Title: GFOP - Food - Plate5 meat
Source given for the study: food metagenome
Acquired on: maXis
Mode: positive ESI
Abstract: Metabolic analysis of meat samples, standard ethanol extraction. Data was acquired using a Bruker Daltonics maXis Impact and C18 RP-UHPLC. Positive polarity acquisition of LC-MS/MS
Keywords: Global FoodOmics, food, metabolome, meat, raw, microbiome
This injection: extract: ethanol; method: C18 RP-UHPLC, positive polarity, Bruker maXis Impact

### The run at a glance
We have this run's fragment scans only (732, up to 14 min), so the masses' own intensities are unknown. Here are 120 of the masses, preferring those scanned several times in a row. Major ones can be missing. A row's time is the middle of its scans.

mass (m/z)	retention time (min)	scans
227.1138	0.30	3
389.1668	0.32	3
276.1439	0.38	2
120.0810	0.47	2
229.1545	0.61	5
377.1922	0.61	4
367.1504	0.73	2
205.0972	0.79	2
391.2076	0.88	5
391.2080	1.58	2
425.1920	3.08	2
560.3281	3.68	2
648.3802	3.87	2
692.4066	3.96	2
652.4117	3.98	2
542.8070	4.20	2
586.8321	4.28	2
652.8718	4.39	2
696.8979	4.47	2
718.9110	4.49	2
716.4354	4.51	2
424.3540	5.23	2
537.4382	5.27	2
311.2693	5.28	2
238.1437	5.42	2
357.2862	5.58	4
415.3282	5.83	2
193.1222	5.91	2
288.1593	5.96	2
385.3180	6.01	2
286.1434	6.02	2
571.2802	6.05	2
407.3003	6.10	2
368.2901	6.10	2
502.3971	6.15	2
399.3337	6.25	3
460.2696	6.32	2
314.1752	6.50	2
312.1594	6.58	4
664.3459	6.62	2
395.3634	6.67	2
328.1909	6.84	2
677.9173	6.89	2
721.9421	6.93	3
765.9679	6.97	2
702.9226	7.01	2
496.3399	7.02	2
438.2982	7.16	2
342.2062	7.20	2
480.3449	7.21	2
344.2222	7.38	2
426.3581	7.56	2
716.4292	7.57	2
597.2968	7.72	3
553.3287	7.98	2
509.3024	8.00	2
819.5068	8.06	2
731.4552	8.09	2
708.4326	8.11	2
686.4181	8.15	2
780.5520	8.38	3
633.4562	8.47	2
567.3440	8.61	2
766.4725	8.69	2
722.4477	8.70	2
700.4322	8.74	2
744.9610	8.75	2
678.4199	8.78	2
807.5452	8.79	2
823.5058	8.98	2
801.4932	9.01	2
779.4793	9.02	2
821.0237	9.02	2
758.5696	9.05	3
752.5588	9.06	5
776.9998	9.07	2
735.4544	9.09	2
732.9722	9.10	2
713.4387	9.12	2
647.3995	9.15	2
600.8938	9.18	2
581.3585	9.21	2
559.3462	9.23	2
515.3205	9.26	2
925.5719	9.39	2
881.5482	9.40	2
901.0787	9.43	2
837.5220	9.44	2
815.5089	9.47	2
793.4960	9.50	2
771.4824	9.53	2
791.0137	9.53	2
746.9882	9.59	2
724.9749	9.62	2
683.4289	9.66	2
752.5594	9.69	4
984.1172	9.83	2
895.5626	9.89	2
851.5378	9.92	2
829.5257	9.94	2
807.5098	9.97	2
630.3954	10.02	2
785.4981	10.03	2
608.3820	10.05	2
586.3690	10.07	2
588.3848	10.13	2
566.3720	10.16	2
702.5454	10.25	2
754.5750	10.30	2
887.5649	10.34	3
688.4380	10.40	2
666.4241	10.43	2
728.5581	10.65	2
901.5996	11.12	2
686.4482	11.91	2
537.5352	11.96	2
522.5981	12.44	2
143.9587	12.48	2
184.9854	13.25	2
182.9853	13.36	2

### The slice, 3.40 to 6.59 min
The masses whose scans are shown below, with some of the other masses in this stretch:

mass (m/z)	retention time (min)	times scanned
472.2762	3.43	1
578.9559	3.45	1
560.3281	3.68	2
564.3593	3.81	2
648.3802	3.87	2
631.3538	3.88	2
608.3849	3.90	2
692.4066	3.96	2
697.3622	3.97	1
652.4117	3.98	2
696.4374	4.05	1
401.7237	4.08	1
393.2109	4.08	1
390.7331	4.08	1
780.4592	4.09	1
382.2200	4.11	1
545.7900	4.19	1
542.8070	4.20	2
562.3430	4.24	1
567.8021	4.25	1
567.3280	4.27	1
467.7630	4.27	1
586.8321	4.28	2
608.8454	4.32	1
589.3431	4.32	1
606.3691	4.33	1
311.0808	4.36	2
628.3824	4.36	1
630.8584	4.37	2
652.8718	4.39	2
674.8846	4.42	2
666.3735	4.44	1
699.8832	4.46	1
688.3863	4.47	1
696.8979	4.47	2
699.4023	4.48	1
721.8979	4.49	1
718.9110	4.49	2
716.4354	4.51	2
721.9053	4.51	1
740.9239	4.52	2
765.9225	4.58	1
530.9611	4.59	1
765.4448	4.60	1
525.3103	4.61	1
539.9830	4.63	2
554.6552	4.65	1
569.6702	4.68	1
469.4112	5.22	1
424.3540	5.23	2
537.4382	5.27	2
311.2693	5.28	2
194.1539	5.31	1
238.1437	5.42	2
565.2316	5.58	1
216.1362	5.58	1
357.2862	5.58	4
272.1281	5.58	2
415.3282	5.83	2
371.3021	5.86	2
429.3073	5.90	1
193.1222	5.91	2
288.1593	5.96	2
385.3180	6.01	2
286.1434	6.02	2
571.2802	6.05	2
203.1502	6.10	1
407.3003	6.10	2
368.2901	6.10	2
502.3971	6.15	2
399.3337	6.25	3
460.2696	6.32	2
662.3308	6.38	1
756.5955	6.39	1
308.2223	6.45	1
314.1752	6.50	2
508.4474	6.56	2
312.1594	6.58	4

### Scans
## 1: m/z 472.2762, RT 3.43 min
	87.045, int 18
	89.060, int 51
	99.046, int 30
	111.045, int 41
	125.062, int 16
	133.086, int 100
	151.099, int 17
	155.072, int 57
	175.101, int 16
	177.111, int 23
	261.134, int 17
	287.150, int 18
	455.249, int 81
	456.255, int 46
Ion C20H42NO11+, likely [M+NH4]+ of C20H38O11; structure open. This scan alone may not settle the call.
Peaks:
- 87.045 C4H7O2+
- 89.060 C4H9O2+
- 111.045 C6H7O2+
- 151.099 C9H13NO+•
- 177.111 C8H17O4+
- 455.249 C20H39O11+ (NH3 lost)

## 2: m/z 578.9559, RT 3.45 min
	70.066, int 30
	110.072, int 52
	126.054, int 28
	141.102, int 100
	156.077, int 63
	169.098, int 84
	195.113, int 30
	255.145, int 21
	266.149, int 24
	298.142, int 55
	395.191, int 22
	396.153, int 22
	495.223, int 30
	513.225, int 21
Small ions: 169.098 C8H13N2O2+, 156.077 C6H10N3O2+. No formula scored well. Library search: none.

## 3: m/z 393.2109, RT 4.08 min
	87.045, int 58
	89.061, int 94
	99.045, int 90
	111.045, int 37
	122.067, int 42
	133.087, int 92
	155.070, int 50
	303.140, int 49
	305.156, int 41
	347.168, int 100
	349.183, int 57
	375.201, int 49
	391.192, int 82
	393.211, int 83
[M+Na]+ of C16H34O9; best candidate, uncertain: Octaethylene glycol, OCCOCCOCCOCCOCCOCCOCCOCCO.
Peaks:
- 89.061 C4H9O2+
- 99.045 C5H7O2+
- 111.045 C6H7O2+
- 155.070 C8H11O3+
- 347.168 C14H28NaO8+ (C2H6O lost)
- 349.183 C14H30NaO8+ (C2H4O lost)
- 375.201 C16H32NaO8+ (H2O lost)
- 393.211 C16H34NaO9+ (precursor)

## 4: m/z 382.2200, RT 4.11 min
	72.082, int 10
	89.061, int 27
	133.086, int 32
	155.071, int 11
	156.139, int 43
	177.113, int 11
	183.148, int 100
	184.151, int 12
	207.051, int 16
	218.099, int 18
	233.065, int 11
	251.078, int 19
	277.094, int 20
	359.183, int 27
Small ions: 156.139 C9H18NO+, 155.071 C8H11O3+. No formula scored well. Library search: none.

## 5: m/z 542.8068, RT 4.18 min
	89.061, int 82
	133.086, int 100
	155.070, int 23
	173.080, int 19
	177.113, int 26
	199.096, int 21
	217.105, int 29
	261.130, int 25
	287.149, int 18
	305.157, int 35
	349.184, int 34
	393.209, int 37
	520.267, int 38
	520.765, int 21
Small ions: 155.070 C8H11O3+. No formula scored well. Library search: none.

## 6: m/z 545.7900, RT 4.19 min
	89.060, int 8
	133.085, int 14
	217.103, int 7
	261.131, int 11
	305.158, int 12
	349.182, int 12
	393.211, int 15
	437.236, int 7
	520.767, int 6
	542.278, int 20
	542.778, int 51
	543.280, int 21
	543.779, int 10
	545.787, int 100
Small ions: 89.060 C4H9O2+. Possible markers: 89.060 (polyethylene glycol unit). No formula scored well. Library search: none.

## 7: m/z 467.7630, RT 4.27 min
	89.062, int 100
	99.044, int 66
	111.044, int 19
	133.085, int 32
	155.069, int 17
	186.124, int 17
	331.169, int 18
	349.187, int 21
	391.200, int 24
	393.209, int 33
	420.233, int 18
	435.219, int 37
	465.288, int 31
Small ions: 111.044 C6H7O2+, 99.044 C5H7O2+. No formula scored well. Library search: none.

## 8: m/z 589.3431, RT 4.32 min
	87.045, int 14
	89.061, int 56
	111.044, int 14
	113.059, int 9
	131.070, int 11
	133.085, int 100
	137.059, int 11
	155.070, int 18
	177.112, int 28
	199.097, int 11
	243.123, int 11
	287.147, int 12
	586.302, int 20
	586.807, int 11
Small ions: 111.044 C6H7O2+. No formula scored well. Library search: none.

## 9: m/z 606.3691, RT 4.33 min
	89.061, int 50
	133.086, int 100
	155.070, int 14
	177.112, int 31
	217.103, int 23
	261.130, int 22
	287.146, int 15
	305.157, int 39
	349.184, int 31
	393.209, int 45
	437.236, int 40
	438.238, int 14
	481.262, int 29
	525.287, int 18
Ion formula probably C26H56NO14+. The call may need more than this one scan.

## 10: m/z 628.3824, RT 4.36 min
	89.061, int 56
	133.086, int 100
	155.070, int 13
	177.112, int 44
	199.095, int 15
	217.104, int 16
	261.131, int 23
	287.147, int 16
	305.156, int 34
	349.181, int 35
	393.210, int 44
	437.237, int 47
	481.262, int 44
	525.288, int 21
Small ions: 155.070 C8H11O3+. No formula scored well. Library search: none.

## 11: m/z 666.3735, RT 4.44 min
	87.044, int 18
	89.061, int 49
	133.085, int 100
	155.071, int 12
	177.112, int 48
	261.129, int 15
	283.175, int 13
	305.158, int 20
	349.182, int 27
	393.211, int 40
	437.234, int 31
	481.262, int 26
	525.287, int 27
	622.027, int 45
Small ions: 155.071 C8H11O3+, 87.044 C4H7O2+. No formula scored well. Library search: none.

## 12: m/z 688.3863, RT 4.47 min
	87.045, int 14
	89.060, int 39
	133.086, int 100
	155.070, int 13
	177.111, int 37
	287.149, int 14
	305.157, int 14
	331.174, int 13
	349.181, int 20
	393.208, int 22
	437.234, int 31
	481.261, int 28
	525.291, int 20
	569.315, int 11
Small ions: 155.070 C8H11O3+, 89.060 C4H9O2+. Possible markers: 89.060 (polyethylene glycol unit). No formula scored well. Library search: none.

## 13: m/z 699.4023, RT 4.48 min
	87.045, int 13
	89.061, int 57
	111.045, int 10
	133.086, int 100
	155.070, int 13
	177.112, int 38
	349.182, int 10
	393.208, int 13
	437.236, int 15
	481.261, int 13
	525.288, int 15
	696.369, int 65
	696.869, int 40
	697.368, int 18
Small ions: 155.070 C8H11O3+, 111.045 C6H7O2+. No formula scored well. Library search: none.

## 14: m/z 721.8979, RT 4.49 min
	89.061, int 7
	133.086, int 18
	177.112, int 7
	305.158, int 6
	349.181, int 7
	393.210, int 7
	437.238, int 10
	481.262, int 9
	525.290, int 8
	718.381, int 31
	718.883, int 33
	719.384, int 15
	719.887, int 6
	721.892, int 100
No formula scored well. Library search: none.

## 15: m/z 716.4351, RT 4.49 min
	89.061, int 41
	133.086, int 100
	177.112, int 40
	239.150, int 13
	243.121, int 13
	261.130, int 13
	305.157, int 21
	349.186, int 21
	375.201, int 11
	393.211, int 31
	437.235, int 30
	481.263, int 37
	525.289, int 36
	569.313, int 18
Ion formula probably C36H58N7O8+. The call may need more than this one scan.
Peaks:
- 243.121 C8H15N6O3+
- 305.157 C10H21N6O5+
- 349.186 C16H29O8+
- 393.211 C14H29N6O7+
- 437.235 C16H33N6O8+
- 481.263 C21H35N7O6+•

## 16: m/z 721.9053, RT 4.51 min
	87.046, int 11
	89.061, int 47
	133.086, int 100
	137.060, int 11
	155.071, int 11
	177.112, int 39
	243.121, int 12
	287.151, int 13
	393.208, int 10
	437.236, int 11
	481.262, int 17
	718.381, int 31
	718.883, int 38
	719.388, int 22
Small ions: 155.071 C8H11O3+. No formula scored well. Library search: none.

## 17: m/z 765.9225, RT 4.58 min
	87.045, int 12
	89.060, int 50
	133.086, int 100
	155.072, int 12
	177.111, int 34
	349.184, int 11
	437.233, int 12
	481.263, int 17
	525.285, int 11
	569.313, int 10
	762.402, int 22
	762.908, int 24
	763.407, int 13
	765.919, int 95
Small ions: 89.060 C4H9O2+. Possible markers: 89.060 (polyethylene glycol unit). No formula scored well. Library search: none.

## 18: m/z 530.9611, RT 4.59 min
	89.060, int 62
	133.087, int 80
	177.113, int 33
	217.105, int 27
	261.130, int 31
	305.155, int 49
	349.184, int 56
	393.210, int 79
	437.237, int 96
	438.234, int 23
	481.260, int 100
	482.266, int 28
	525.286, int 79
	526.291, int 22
Small ions: 89.060 C4H9O2+. Possible markers: 89.060 (polyethylene glycol unit). No formula scored well. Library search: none.

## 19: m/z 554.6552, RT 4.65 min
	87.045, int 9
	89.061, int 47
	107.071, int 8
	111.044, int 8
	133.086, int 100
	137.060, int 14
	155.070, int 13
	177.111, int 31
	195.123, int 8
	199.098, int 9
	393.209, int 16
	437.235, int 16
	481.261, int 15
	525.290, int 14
Small ions: 87.045 C4H7O2+. No formula scored well. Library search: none.

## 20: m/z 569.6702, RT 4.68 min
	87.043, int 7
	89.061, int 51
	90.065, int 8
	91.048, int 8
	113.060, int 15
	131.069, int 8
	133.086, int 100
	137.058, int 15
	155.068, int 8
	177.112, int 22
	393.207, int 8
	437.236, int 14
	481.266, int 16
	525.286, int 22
Small ions: 113.060 C6H9O2+. No formula scored well. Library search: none.

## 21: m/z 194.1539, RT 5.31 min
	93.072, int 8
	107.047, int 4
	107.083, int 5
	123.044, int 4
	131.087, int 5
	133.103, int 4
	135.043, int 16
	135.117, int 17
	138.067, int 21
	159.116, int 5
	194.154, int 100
Ion formula probably C12H20NO+. The call may need more than this one scan.

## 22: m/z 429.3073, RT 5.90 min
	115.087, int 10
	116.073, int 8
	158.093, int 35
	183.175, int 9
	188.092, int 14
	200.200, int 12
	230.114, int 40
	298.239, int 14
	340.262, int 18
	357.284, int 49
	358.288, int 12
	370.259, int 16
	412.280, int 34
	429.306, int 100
Ion formula probably C21H41N4O5+.
Peaks:
- 115.087 C5H11N2O+
- 158.093 C6H12N3O2+
- 183.175 C12H23O+
- 188.092 C8H14NO4+
- 230.114 C9H16N3O4+ (C12H25NO lost)
- 298.239 C17H32NO3+ (C4H9N3O2 lost)
- 370.259 C20H36NO5+ (CH5N3 lost)
- 412.280 C21H38N3O5+ (NH3 lost)
- 429.306 C21H41N4O5+ (precursor)

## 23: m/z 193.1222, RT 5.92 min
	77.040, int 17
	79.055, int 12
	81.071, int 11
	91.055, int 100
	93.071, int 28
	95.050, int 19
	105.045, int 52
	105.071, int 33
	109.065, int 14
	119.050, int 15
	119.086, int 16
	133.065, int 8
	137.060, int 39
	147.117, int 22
[M+H]+ of C12H16O2; best candidate, uncertain: Senkyunolide A, CCCCC1OC(=O)C2=C1CCC=C2.
Structure candidates for C12H16O2 [M+H]+, most likely first:
- Senkyunolide A, CCCCC1OC(=O)C2=C1CCC=C2, p=57%
- 3-butan-2-yl-4,5-dihydro-3H-2-benzofuran-1-one, CCC(C)C1OC(=O)C2=C1CCC=C2, p=5%
- not listed, p=38%
Peaks:
- 81.071 C6H9+ (C6H8O2 lost)
- 91.055 C7H7+ (C5H10O2 lost)
- 93.071 C7H9+ (C5H8O2 lost)
- 95.050 C6H7O+ (C6H10O lost)
- 105.071 C8H9+ (C4H8O2 lost)
- 109.065 C7H9O+ (C5H8O lost)
- 119.050 C8H7O+ (C4H10O lost)
- 119.086 C9H11+ (C3H6O2 lost)
- 133.065 C9H9O+ (C3H8O lost)
- 137.060 C8H9O2+ (C4H8 lost)
- 147.117 C11H15+ (CH2O2 lost)

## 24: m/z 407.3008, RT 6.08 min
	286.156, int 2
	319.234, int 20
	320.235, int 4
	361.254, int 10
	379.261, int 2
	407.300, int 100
Ion formula probably C20H40N4NaO3+. Another ion of the same compound would help confirm this.

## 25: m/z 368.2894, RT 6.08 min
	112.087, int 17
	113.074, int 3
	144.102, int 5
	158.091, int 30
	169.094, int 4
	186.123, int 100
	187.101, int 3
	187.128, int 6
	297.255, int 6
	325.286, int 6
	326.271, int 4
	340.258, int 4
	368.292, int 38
Small ions: 112.087 C5H10N3+. Candidate ion formulas, none certain: C20H38N3O3+, score 0.09. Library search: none.

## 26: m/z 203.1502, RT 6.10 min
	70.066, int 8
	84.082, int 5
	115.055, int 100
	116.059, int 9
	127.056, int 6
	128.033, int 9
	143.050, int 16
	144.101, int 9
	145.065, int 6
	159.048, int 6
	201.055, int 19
Small ions: 84.082 C5H10N+. No formula scored well. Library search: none.

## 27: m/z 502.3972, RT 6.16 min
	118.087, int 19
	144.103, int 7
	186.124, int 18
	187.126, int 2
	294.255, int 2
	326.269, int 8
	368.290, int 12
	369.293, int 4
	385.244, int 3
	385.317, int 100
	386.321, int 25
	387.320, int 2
Small ions: 144.103 C7H14NO2+, 118.087 C5H12NO2+. No formula scored well. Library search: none.

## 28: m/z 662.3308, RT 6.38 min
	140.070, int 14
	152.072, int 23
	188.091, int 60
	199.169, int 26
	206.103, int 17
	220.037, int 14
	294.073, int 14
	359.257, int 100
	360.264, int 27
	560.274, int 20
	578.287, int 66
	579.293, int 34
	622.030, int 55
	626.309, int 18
Ion formula probably C31H53NO12P+.
Structure candidates for C31H52NO12P [M+H]+, most likely first:
- CCC=CCC=CCC=CCC=CCC=CCCCC(=O)OCC(O)COP(=O)(O)OCCNCC1(O)OCC(O)C(O)C1O (in silico), p=11%
- CCC=CCC=CCC=CCC=CCC=CCCCC(=O)OC(CO)COP(=O)(O)OCCNCC1(O)OCC(O)C(O)C1O (in silico), p=5%
- not listed, p=84%
Peaks:
- 188.091 C8H14NO4+
- 199.169 C12H23O2+
- 206.103 C8H16NO5+
- 220.037 C7H11NO5P+
- 294.073 C14H14O7+•
- 359.257 C23H35O3+
- 560.274 C27H45O10P+•
- 578.287 C30H45NO8P+
- 579.293 C27H48O11P+ (C4H5NO lost)
- 626.309 C31H49NO10P+ (2 H2O lost)

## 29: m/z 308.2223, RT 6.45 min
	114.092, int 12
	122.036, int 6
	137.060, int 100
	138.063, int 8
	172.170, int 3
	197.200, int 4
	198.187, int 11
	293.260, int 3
Likely Dihydrocapsaicin, COc1cc(CNC(=O)CCCCCCC(C)C)ccc1O (C18H29NO3, [M+H]+). Class: Phenols.
Structure candidates for C18H29NO3 [M+H]+, most likely first:
- Dihydrocapsaicin, COc1cc(CNC(=O)CCCCCCC(C)C)ccc1O, p=88%
- not listed, p=12%
Peaks:
- 114.092 C6H12NO+ (C12H18O2 lost)
- 137.060 C8H9O2+ (*Cc1ccc(O)c(OC)c1)

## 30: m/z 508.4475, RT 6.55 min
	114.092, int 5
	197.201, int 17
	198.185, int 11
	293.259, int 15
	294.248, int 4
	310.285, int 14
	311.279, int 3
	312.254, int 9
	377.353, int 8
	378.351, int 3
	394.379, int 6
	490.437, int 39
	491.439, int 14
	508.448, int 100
Ion formula probably C30H58N3O3+.
Peaks:
- 114.092 C6H12NO+
- 197.201 C12H25N2+
- 198.185 C12H24NO+
- 293.259 C18H33N2O+
- 312.254 C18H34NO3+ (C12H24N2 lost)
- 377.353 C24H45N2O+ (C6H13NO2 lost)
- 394.379 C24H48N3O+ (C6H10O2 lost)
- 490.437 C30H56N3O2+ (H2O lost)
- 508.448 C30H58N3O3+ (precursor)

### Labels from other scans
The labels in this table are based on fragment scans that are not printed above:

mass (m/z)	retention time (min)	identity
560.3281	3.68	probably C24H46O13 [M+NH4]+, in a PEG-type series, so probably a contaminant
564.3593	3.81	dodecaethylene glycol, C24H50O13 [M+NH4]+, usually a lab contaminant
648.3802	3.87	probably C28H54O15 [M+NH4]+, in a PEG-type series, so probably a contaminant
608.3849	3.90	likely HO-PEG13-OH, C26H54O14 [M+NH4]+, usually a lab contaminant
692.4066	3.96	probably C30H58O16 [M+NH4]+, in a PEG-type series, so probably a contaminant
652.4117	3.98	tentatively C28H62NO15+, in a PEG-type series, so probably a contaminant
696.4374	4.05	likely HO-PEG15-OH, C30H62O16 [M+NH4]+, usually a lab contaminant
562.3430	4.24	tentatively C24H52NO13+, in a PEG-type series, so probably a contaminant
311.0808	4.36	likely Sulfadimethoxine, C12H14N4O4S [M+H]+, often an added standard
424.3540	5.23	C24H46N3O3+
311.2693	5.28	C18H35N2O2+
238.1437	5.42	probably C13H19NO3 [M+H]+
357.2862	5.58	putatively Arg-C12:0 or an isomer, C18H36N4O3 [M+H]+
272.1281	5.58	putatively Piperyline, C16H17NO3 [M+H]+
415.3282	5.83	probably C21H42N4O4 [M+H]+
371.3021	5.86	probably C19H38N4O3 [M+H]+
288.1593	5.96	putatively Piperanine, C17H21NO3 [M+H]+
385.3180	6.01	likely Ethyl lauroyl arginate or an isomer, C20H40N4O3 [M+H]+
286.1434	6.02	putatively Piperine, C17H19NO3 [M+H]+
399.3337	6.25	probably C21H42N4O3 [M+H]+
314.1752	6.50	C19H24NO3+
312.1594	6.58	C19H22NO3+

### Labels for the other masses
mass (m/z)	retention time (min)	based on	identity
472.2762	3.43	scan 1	probably C20H38O11 [M+NH4]+
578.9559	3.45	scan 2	unassigned
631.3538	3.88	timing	probably [M+H]+ of the molecule that gives 648.3802 (C28H54O15), in a PEG-type series, so probably a contaminant
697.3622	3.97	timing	probably [M+Na]+ of the molecule that gives 692.4066 (C30H58O16), in a PEG-type series, so probably a contaminant
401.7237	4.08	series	likely a PEG-type polymer or detergent, in a series with steps of C2H4O
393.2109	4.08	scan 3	tentatively Octaethylene glycol, C16H34O9 [M+Na]+, usually a lab contaminant
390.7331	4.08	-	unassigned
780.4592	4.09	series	likely a PEG-type polymer or detergent, in a series with steps of C2H4O
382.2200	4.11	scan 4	unassigned
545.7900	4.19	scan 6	unassigned
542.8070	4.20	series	likely a PEG-type polymer or detergent, in a series with steps of C2H4O
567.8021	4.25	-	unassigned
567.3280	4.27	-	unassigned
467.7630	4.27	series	likely a PEG-type polymer or detergent, in a series with steps of C2H4O
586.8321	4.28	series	likely a PEG-type polymer or detergent, in a series with steps of C2H4O
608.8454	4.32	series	likely a PEG-type polymer or detergent, in a series with steps of C2H4O
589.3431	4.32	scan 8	unassigned
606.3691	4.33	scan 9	tentatively C26H56NO14+, in a PEG-type series, so probably a contaminant
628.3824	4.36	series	likely a PEG-type polymer or detergent, in a series with steps of C2H4O
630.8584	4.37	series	likely a PEG-type polymer or detergent, in a series with steps of C2H4O
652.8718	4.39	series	likely a PEG-type polymer or detergent, in a series with steps of C2H4O
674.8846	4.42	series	likely a PEG-type polymer or detergent, in a series with steps of C2H4O
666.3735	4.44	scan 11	unassigned
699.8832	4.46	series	likely a PEG-type polymer or detergent, in a series with steps of C2H4O
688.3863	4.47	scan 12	unassigned
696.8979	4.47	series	likely a PEG-type polymer or detergent, in a series with steps of C2H4O
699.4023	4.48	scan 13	unassigned
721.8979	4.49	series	likely a PEG-type polymer or detergent, in a series with steps of C2H4O
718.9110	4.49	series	likely a PEG-type polymer or detergent, in a series with steps of C2H4O
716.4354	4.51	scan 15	tentatively C36H58N7O8+
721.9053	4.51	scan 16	unassigned
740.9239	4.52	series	likely a PEG-type polymer or detergent, in a series with steps of C2H4O
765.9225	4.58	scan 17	unassigned
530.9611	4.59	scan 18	unassigned
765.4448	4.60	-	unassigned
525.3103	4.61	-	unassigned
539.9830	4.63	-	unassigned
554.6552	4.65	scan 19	unassigned
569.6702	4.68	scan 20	unassigned
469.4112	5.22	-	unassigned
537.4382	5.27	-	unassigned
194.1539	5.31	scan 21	tentatively C12H20NO+
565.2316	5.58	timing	probably [2M+Na]+ of the molecule that gives 272.1281 (putatively Piperyline)
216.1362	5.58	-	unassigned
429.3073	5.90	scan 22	tentatively C21H41N4O5+
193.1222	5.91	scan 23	tentatively Senkyunolide A, C12H16O2 [M+H]+
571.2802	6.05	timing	probably [2M+H]+ of the molecule that gives 286.1434 (putatively Piperine)
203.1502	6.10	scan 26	unassigned
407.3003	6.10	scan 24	tentatively C20H40N4NaO3+
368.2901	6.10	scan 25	unassigned
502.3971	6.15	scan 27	unassigned
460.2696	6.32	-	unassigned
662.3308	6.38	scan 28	tentatively C31H53NO12P+
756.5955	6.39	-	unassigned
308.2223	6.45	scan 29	likely Dihydrocapsaicin, C18H29NO3 [M+H]+
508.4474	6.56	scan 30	tentatively C30H58N3O3+

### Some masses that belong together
- At 3.87 min, 2 masses probably come from one molecule, C28H54O15, in a PEG-type series, so probably a contaminant: 648.3802 [M+NH4]+ and 631.3538 [M+H]+.
- At 3.96 min, 2 masses probably come from one molecule, C30H58O16, in a PEG-type series, so probably a contaminant: 692.4066 [M+NH4]+ and 697.3622 [M+Na]+.
- At 5.58 min, 2 masses probably come from one molecule, putatively Piperyline (C16H17NO3): 272.1281 [M+H]+ and 565.2316 [2M+Na]+.
- At 6.02 min, 2 masses probably come from one molecule, putatively Piperine (C17H19NO3): 286.1434 [M+H]+ and 571.2802 [2M+H]+.